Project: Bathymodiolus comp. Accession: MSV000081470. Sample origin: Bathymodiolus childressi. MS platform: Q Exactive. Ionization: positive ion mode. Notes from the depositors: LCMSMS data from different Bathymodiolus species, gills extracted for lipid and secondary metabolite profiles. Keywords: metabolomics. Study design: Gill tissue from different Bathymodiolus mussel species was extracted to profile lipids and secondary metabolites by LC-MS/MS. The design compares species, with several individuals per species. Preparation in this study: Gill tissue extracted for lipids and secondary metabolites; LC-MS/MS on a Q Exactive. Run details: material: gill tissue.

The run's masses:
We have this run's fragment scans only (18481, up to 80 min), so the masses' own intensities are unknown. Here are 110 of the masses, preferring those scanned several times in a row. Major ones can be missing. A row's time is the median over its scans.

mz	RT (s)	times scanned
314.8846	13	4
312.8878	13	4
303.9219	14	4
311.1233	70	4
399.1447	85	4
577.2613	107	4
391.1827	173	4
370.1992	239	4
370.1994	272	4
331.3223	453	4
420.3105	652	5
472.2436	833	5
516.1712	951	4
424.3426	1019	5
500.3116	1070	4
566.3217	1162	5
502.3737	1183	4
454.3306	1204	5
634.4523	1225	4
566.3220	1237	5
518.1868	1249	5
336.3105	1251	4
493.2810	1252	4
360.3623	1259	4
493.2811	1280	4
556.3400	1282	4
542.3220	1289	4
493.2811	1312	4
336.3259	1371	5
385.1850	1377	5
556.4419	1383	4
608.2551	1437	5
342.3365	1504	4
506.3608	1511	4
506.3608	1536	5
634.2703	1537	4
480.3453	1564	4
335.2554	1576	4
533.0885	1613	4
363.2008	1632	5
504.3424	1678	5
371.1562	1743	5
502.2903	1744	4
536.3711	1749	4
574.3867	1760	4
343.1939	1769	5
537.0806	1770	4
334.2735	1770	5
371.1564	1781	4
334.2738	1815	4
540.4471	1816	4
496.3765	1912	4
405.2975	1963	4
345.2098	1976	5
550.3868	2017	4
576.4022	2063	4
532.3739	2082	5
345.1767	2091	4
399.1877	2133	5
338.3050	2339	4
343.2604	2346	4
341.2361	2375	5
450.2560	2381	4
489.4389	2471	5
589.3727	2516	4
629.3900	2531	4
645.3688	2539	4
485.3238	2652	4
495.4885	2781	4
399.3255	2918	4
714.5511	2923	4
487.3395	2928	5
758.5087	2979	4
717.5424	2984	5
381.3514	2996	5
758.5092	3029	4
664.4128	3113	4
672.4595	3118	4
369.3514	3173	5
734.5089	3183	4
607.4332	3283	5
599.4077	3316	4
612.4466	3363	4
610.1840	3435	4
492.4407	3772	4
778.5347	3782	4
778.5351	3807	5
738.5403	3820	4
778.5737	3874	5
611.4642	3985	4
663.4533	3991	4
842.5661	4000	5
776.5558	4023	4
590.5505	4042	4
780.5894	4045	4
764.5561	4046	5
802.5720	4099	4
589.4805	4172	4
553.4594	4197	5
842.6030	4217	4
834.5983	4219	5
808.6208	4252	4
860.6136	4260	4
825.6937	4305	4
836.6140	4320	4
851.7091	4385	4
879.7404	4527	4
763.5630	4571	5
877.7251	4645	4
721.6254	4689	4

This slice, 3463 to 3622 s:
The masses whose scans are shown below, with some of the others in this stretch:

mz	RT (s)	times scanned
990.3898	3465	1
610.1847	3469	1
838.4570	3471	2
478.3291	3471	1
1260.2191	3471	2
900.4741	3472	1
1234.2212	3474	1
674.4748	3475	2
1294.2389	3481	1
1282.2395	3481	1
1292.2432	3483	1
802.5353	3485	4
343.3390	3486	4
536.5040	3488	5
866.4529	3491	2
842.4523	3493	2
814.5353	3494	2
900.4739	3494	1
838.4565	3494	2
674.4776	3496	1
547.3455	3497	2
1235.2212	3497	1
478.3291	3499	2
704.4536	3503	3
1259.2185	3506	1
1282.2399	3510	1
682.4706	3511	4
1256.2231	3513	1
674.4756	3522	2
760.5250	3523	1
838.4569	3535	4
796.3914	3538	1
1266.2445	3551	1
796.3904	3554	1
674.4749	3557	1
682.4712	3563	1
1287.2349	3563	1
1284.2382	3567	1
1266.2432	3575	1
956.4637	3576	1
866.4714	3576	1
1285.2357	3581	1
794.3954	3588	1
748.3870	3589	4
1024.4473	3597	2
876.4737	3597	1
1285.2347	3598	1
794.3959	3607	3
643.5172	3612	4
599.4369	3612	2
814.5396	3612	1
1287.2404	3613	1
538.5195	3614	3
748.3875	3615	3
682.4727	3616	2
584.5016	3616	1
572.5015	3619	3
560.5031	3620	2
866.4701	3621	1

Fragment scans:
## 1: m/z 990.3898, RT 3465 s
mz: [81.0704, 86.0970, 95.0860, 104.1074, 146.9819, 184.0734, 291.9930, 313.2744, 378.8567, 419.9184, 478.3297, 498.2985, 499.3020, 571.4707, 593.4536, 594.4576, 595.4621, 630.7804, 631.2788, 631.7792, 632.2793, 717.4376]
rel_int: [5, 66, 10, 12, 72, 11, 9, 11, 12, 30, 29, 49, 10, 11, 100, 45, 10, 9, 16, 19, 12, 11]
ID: Small ions: 104.1074 C5H14NO+, 95.0860 C7H11+, 86.0970 C5H12N+, 81.0704 C6H9+. Formula: undetermined. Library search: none.

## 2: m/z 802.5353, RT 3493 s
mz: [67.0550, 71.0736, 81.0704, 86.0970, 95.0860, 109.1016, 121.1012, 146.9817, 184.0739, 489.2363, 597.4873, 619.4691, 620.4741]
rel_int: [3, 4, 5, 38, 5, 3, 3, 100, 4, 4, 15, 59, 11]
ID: Ion formula probably C44H78NNaO8P+. Class: Glycerophospholipids.
Peak formulas, by exact mass: 81.0704: C6H9+; 86.0970: C5H12N+; 95.0860: C7H11+; 146.9817: C2H5NaO4P+; 619.4691: C32H69NaO7P+ (loss of C12H9NO)

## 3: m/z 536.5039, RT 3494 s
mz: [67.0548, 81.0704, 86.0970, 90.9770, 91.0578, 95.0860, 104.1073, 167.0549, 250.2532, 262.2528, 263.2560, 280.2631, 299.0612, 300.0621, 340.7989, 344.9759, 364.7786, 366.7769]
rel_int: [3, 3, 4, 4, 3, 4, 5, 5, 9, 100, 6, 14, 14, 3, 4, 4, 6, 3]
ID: Ion formula C34H66NO3+; adduct and structure open.

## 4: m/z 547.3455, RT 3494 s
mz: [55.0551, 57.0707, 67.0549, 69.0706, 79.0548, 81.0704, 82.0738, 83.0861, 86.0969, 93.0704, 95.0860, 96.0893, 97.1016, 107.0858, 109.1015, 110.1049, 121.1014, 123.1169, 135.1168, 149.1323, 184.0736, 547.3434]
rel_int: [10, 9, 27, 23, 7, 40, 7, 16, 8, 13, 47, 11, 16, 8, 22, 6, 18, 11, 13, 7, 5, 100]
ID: Small ions: 135.1168 C10H15+, 123.1169 C9H15+, 121.1014 C9H13+, 109.1015 C8H13+, 107.0858 C8H11+, 97.1016 C7H13+, 95.0860 C7H11+, 93.0704 C7H9+, 86.0969 C5H12N+, 83.0861 C6H11+, 81.0704 C6H9+, 79.0548 C6H7+, 69.0706 C5H9+, 67.0549 C5H7+. Formula: undetermined. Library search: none.

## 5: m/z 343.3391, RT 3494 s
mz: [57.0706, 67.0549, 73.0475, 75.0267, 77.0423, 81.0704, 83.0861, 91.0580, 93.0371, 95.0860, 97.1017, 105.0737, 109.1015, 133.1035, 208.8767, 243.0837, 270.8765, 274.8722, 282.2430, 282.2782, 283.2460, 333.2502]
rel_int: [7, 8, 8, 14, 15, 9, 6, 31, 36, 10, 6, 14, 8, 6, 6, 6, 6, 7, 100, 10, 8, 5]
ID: Small ions: 109.1015 C8H13+, 97.1017 C7H13+, 95.0860 C7H11+, 83.0861 C6H11+, 81.0704 C6H9+, 67.0549 C5H7+, 57.0706 C4H9+. Formula: undetermined. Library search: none.

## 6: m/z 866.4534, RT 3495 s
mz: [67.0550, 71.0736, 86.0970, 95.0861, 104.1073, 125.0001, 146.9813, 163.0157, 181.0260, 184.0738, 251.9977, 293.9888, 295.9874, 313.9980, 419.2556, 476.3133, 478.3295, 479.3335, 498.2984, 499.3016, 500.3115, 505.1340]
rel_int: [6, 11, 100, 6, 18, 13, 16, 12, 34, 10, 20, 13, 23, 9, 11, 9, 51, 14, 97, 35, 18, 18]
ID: Small ions: 104.1073 C5H14NO+, 95.0861 C7H11+, 86.0970 C5H12N+, 67.0550 C5H7+. Formula: undetermined. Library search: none.

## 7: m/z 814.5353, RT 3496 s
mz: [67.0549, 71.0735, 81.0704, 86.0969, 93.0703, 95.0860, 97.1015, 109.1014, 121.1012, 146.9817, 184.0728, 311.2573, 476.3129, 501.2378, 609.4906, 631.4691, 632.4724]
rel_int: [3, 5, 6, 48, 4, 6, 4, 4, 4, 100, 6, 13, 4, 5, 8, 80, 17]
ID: Ion formula probably C45H78NNaO8P+.
Peak formulas, by exact mass: 81.0704: C6H9+; 86.0969: C5H12N+; 95.0860: C7H11+; 146.9817: C2H5NaO4P+; 311.2573: C17H36NaO3+; 476.3129: C22H48NNaO6P+; 501.2378: C26H39NaO6P+; 609.4906: C40H65O4+; 631.4691: C33H69NaO7P+ (loss of C12H9NO)

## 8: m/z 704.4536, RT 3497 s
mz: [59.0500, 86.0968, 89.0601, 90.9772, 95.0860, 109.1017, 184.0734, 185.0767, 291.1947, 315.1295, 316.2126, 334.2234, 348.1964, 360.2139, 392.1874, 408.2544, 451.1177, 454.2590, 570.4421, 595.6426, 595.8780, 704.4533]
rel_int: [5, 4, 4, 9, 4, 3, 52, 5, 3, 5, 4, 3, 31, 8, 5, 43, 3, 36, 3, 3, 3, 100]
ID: Small ions: 109.1017 C8H13+, 95.0860 C7H11+, 89.0601 C4H9O2+, 86.0968 C5H12N+. Formula: undetermined. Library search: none.

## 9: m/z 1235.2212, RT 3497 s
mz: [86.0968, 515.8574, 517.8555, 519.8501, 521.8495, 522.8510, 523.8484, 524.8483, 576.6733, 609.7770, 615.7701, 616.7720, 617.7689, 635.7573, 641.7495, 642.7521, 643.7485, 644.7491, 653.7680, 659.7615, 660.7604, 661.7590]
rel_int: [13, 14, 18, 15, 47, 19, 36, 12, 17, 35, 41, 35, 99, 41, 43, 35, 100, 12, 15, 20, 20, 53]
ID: Small ions: 86.0968 C5H12N+. Formula: undetermined. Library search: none.

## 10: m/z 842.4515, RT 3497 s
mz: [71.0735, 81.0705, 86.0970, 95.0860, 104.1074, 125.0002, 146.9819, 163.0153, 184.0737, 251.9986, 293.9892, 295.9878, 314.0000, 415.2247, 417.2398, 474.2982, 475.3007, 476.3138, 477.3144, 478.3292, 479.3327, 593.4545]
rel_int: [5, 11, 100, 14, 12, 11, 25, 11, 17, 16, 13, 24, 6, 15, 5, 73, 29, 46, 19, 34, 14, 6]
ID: Small ions: 104.1074 C5H14NO+, 95.0860 C7H11+, 86.0970 C5H12N+, 81.0705 C6H9+. Formula: undetermined. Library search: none.

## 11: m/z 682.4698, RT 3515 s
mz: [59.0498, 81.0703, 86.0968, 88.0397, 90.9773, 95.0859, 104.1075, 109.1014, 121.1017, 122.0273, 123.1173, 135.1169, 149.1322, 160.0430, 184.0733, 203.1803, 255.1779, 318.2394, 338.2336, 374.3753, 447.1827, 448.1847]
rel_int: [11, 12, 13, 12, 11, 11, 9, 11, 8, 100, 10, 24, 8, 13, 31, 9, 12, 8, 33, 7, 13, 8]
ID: Small ions: 135.1169 C10H15+, 123.1173 C9H15+, 121.1017 C9H13+, 109.1014 C8H13+, 104.1075 C5H14NO+, 95.0859 C7H11+, 88.0397 C3H6NO2+, 86.0968 C5H12N+, 81.0703 C6H9+, 59.0498 C3H7O+. Ranked ion formulas (unconfirmed): C38H68NO7S+ 0.36. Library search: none.

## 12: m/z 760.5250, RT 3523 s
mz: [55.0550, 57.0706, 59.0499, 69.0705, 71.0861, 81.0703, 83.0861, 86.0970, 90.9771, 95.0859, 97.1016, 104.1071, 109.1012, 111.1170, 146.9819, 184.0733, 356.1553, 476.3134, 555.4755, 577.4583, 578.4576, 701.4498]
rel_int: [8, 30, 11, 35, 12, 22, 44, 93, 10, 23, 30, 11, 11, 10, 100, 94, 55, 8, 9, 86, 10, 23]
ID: Ion formula probably C42H76NNaO7P+. Class: Glycerophospholipids.
Peak formulas, by exact mass: 55.0550: C4H7+; 57.0706: C4H9+; 59.0499: C3H7O+; 69.0705: C5H9+; 71.0861: C5H11+; 81.0703: C6H9+; 83.0861: C6H11+; 86.0970: C5H12N+; 95.0859: C7H11+; 97.1016: C7H13+; 104.1071: C5H14NO+; 109.1012: C8H13+; 111.1170: C8H15+; 146.9819: C2H5NaO4P+; 476.3134: C22H48NNaO6P+; 555.4755: C35H64NaO3+

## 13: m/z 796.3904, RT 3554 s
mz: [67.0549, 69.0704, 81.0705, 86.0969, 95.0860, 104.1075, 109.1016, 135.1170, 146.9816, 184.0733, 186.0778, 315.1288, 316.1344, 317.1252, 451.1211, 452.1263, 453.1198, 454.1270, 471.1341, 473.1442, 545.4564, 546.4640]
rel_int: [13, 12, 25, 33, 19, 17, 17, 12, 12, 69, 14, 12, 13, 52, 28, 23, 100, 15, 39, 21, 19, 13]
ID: Small ions: 135.1170 C10H15+, 109.1016 C8H13+, 104.1075 C5H14NO+, 95.0860 C7H11+, 86.0969 C5H12N+, 81.0705 C6H9+, 69.0704 C5H9+, 67.0549 C5H7+. Formula: undetermined. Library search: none.

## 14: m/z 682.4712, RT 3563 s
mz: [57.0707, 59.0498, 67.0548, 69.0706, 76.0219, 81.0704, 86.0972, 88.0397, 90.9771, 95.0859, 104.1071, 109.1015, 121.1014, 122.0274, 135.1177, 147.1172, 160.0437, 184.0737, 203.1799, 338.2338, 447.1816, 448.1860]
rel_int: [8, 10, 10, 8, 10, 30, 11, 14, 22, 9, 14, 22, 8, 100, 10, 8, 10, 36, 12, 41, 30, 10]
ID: Ranked ion formulas (unconfirmed): C38H68NO7S+ 0.75. Top candidate: [M+H]+ of C38H67NO7S. Assuming C38H68NO7S+: assigned ions: 338.2338 C19H32NO4+, 203.1799 C15H23+, 160.0437 C6H10NO2S+, 147.1172 C11H15+, 135.1177 C10H15+, 122.0274 C3H8NO2S+, 121.1014 C9H13+, 109.1015 C8H13+, 104.1071 C5H14NO+, 95.0859 C7H11+, 88.0397 C3H6NO2+, 86.0972 C5H12N+, 81.0704 C6H9+, 76.0219 C2H6NS+, 69.0706 C5H9+, 67.0548 C5H7+, 59.0498 C3H7O+, 57.0707 C4H9+. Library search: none.

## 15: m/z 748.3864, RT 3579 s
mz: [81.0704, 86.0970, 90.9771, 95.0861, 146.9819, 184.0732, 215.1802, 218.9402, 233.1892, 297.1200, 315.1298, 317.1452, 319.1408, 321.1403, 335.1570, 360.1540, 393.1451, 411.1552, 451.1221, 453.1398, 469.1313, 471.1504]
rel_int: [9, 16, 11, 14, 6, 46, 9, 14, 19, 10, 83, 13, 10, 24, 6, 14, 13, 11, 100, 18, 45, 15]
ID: Small ions: 95.0861 C7H11+, 86.0970 C5H12N+, 81.0704 C6H9+. Formula: undetermined. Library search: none.

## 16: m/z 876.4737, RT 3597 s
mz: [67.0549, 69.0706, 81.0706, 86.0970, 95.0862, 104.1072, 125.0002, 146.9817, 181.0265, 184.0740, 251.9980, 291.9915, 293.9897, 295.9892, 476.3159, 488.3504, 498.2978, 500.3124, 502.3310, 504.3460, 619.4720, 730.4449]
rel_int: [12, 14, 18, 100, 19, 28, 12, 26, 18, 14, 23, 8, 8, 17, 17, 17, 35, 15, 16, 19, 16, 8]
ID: Small ions: 104.1072 C5H14NO+, 95.0862 C7H11+, 86.0970 C5H12N+, 81.0706 C6H9+, 69.0706 C5H9+, 67.0549 C5H7+. Formula: undetermined. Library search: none.

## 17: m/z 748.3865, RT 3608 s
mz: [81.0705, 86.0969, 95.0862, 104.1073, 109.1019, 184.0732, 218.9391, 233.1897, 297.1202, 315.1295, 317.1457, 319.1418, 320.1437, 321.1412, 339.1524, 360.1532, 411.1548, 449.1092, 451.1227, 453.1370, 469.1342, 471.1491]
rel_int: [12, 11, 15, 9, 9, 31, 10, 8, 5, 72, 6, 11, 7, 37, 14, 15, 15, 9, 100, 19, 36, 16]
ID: Small ions: 109.1019 C8H13+, 104.1073 C5H14NO+, 95.0862 C7H11+, 86.0969 C5H12N+, 81.0705 C6H9+. Formula: undetermined. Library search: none.

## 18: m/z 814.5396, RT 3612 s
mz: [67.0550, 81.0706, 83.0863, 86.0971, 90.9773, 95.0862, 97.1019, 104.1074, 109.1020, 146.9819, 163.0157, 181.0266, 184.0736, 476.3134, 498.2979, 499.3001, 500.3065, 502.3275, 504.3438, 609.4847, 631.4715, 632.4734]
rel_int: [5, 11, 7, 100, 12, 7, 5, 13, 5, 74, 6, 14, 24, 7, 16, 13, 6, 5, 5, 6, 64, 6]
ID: Ion formula probably C45H78NNaO8P+.
Peak formulas, by exact mass: 67.0550: C5H7+; 81.0706: C6H9+; 83.0863: C6H11+; 86.0971: C5H12N+; 95.0862: C7H11+; 97.1019: C7H13+; 104.1074: C5H14NO+; 109.1020: C8H13+; 146.9819: C2H5NaO4P+; 476.3134: C22H48NNaO6P+; 498.2979: C24H46NNaO6P+; 499.3001: C30H44O4P+; 502.3275: C24H50NNaO6P+; 504.3438: C24H52NNaO6P+

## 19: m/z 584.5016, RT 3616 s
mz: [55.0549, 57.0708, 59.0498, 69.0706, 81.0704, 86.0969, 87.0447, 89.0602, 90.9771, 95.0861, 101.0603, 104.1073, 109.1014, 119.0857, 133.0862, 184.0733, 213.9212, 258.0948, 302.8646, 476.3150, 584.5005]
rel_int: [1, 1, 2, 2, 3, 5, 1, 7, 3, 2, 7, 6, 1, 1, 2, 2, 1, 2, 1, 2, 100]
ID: Small ions: 133.0862 C6H13O3+, 119.0857 C9H11+, 109.1014 C8H13+, 104.1073 C5H14NO+, 101.0603 C5H9O2+, 95.0861 C7H11+, 89.0602 C4H9O2+, 87.0447 C4H7O2+, 86.0969 C5H12N+, 81.0704 C6H9+, 69.0706 C5H9+, 59.0498 C3H7O+, 55.0549 C4H7+. Formula: undetermined. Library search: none.

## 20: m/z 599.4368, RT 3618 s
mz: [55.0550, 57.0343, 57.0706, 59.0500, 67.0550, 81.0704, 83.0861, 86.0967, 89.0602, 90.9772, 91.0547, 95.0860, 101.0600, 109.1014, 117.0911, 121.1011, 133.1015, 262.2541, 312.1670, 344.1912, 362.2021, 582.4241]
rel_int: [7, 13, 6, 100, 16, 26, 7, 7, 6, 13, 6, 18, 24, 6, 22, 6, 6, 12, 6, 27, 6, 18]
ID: [M+H]+ of C30H62O11; probably PPG (10), CC(O)COC(C)COC(C)COC(C)COC(C)COC(C)COC(C)COC(C)COC(C)COC(C)CO or a near isomer. Class: Organooxygen compounds.
Structure candidates for C30H62O11 [M+H]+, most likely first: 0.48 PPG (10), CC(O)COC(C)COC(C)COC(C)COC(C)COC(C)COC(C)COC(C)COC(C)COC(C)CO; 0.11 CC(O)COC(C)COC(C)COC(C)COC(C)COCC(C)OCC(C)OCC(C)OCC(C)OCC(C)O; 0.41 not listed
Peak formulas, by exact mass: 55.0550: C4H7+; 57.0343: C3H5O+; 57.0706: C4H9+; 59.0500: C3H7O+; 67.0550: C5H7+; 81.0704: C6H9+; 83.0861: C6H11+; 89.0602: C4H9O2+; 91.0547: C7H7+; 95.0860: C7H11+; 101.0600: C5H9O2+; 109.1014: C8H13+; 117.0911: C6H13O2+; 121.1011: C9H13+; 133.1015: C10H13+

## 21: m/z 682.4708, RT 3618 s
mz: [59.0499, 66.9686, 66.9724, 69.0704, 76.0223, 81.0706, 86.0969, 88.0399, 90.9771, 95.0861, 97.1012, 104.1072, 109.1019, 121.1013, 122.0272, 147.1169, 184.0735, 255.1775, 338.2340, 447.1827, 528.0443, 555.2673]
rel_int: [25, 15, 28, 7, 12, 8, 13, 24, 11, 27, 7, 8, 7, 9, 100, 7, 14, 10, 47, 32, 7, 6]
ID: Small ions: 147.1169 C11H15+, 121.1013 C9H13+, 109.1019 C8H13+, 104.1072 C5H14NO+, 97.1012 C7H13+, 95.0861 C7H11+, 88.0399 C3H6NO2+, 86.0969 C5H12N+, 81.0706 C6H9+, 69.0704 C5H9+, 59.0499 C3H7O+. Formula: undetermined. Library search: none.

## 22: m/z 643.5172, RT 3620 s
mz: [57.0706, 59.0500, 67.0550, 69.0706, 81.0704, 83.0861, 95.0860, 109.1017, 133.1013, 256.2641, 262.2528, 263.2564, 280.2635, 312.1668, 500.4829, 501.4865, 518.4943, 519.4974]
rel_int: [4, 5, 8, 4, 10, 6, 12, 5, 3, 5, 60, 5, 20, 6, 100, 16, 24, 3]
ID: [M+H]+ of C36H71N2O5P; a weak lead is CCCCCCCCCC=CCCC=CC(O)C(COP(=O)(O)CCN)NC(=O)CCCCCCCCCCCCCCC or something close to it. Class: Sphingolipids.
Structure candidates for C36H71N2O5P [M+H]+, most likely first: 0.28 CCCCCCCCCC=CCCC=CC(O)C(COP(=O)(O)CCN)NC(=O)CCCCCCCCCCCCCCC; 0.72 not listed
Peak formulas, by exact mass: 59.0500: C3H7O+; 67.0550: C5H7+; 69.0706: C5H9+; 81.0704: C6H9+; 83.0861: C6H11+; 95.0860: C7H11+; 109.1017: C8H13+; 256.2641: C16H34NO+; 500.4829: C34H62NO+; 518.4943: C34H64NO2+ (loss of C2H8NO3P)

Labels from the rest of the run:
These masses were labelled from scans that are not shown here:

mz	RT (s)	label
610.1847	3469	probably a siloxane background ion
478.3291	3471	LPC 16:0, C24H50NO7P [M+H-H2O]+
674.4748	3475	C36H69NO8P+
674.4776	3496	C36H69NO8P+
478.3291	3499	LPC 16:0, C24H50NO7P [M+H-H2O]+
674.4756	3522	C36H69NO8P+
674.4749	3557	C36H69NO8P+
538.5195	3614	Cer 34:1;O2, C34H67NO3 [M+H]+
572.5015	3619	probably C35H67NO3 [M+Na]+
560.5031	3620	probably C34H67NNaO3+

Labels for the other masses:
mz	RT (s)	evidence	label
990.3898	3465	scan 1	unassigned
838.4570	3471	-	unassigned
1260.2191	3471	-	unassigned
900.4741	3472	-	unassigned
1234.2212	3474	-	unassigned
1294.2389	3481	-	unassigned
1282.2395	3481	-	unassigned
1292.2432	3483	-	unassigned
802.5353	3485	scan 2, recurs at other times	tentatively C44H78NNaO8P+ (perhaps background, or a peak's tail)
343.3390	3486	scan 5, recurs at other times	unassigned (perhaps background, or a peak's tail)
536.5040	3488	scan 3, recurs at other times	probably C34H66NO3+ (perhaps background, or a peak's tail)
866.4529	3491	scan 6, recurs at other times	unassigned (perhaps background, or a peak's tail)
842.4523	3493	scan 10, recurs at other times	unassigned (perhaps background, or a peak's tail)
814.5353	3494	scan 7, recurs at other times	tentatively C45H78NNaO8P+ (perhaps background, or a peak's tail)
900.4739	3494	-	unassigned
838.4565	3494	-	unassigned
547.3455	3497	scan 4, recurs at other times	unassigned (perhaps background, or a peak's tail)
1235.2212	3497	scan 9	unassigned
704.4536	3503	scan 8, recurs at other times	unassigned (perhaps background, or a peak's tail)
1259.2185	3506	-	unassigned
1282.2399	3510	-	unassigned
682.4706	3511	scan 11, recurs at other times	unassigned (perhaps background, or a peak's tail)
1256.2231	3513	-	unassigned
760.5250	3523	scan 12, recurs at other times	tentatively C42H76NNaO7P+ (perhaps background, or a peak's tail)
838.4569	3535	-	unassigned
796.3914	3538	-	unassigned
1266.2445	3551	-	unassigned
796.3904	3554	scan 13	unassigned
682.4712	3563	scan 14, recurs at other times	unassigned (perhaps background, or a peak's tail)
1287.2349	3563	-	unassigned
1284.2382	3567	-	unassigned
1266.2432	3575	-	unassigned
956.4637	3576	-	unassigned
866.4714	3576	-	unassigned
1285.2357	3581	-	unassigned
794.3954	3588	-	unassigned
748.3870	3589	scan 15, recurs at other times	unassigned (perhaps background, or a peak's tail)
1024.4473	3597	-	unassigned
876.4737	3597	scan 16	unassigned
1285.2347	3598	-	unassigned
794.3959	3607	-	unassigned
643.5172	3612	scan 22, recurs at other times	tentatively CCCCCCCCCC=CCCC=CC(O)C(COP(=O)(O)CCN)NC(=O)CCCCCCCCCCCCCCC or an isomer, C36H71N2O5P [M+H]+ (perhaps background, or a peak's tail)
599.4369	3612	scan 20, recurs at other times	likely PPG (10) or an isomer, C30H62O11 [M+H]+, usually a lab contaminant (perhaps background, or a peak's tail)
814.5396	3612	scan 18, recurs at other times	tentatively C45H78NNaO8P+ (perhaps background, or a peak's tail)
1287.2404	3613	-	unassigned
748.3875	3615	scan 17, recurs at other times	unassigned (perhaps background, or a peak's tail)
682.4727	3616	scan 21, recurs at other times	unassigned (perhaps background, or a peak's tail)
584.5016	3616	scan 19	unassigned
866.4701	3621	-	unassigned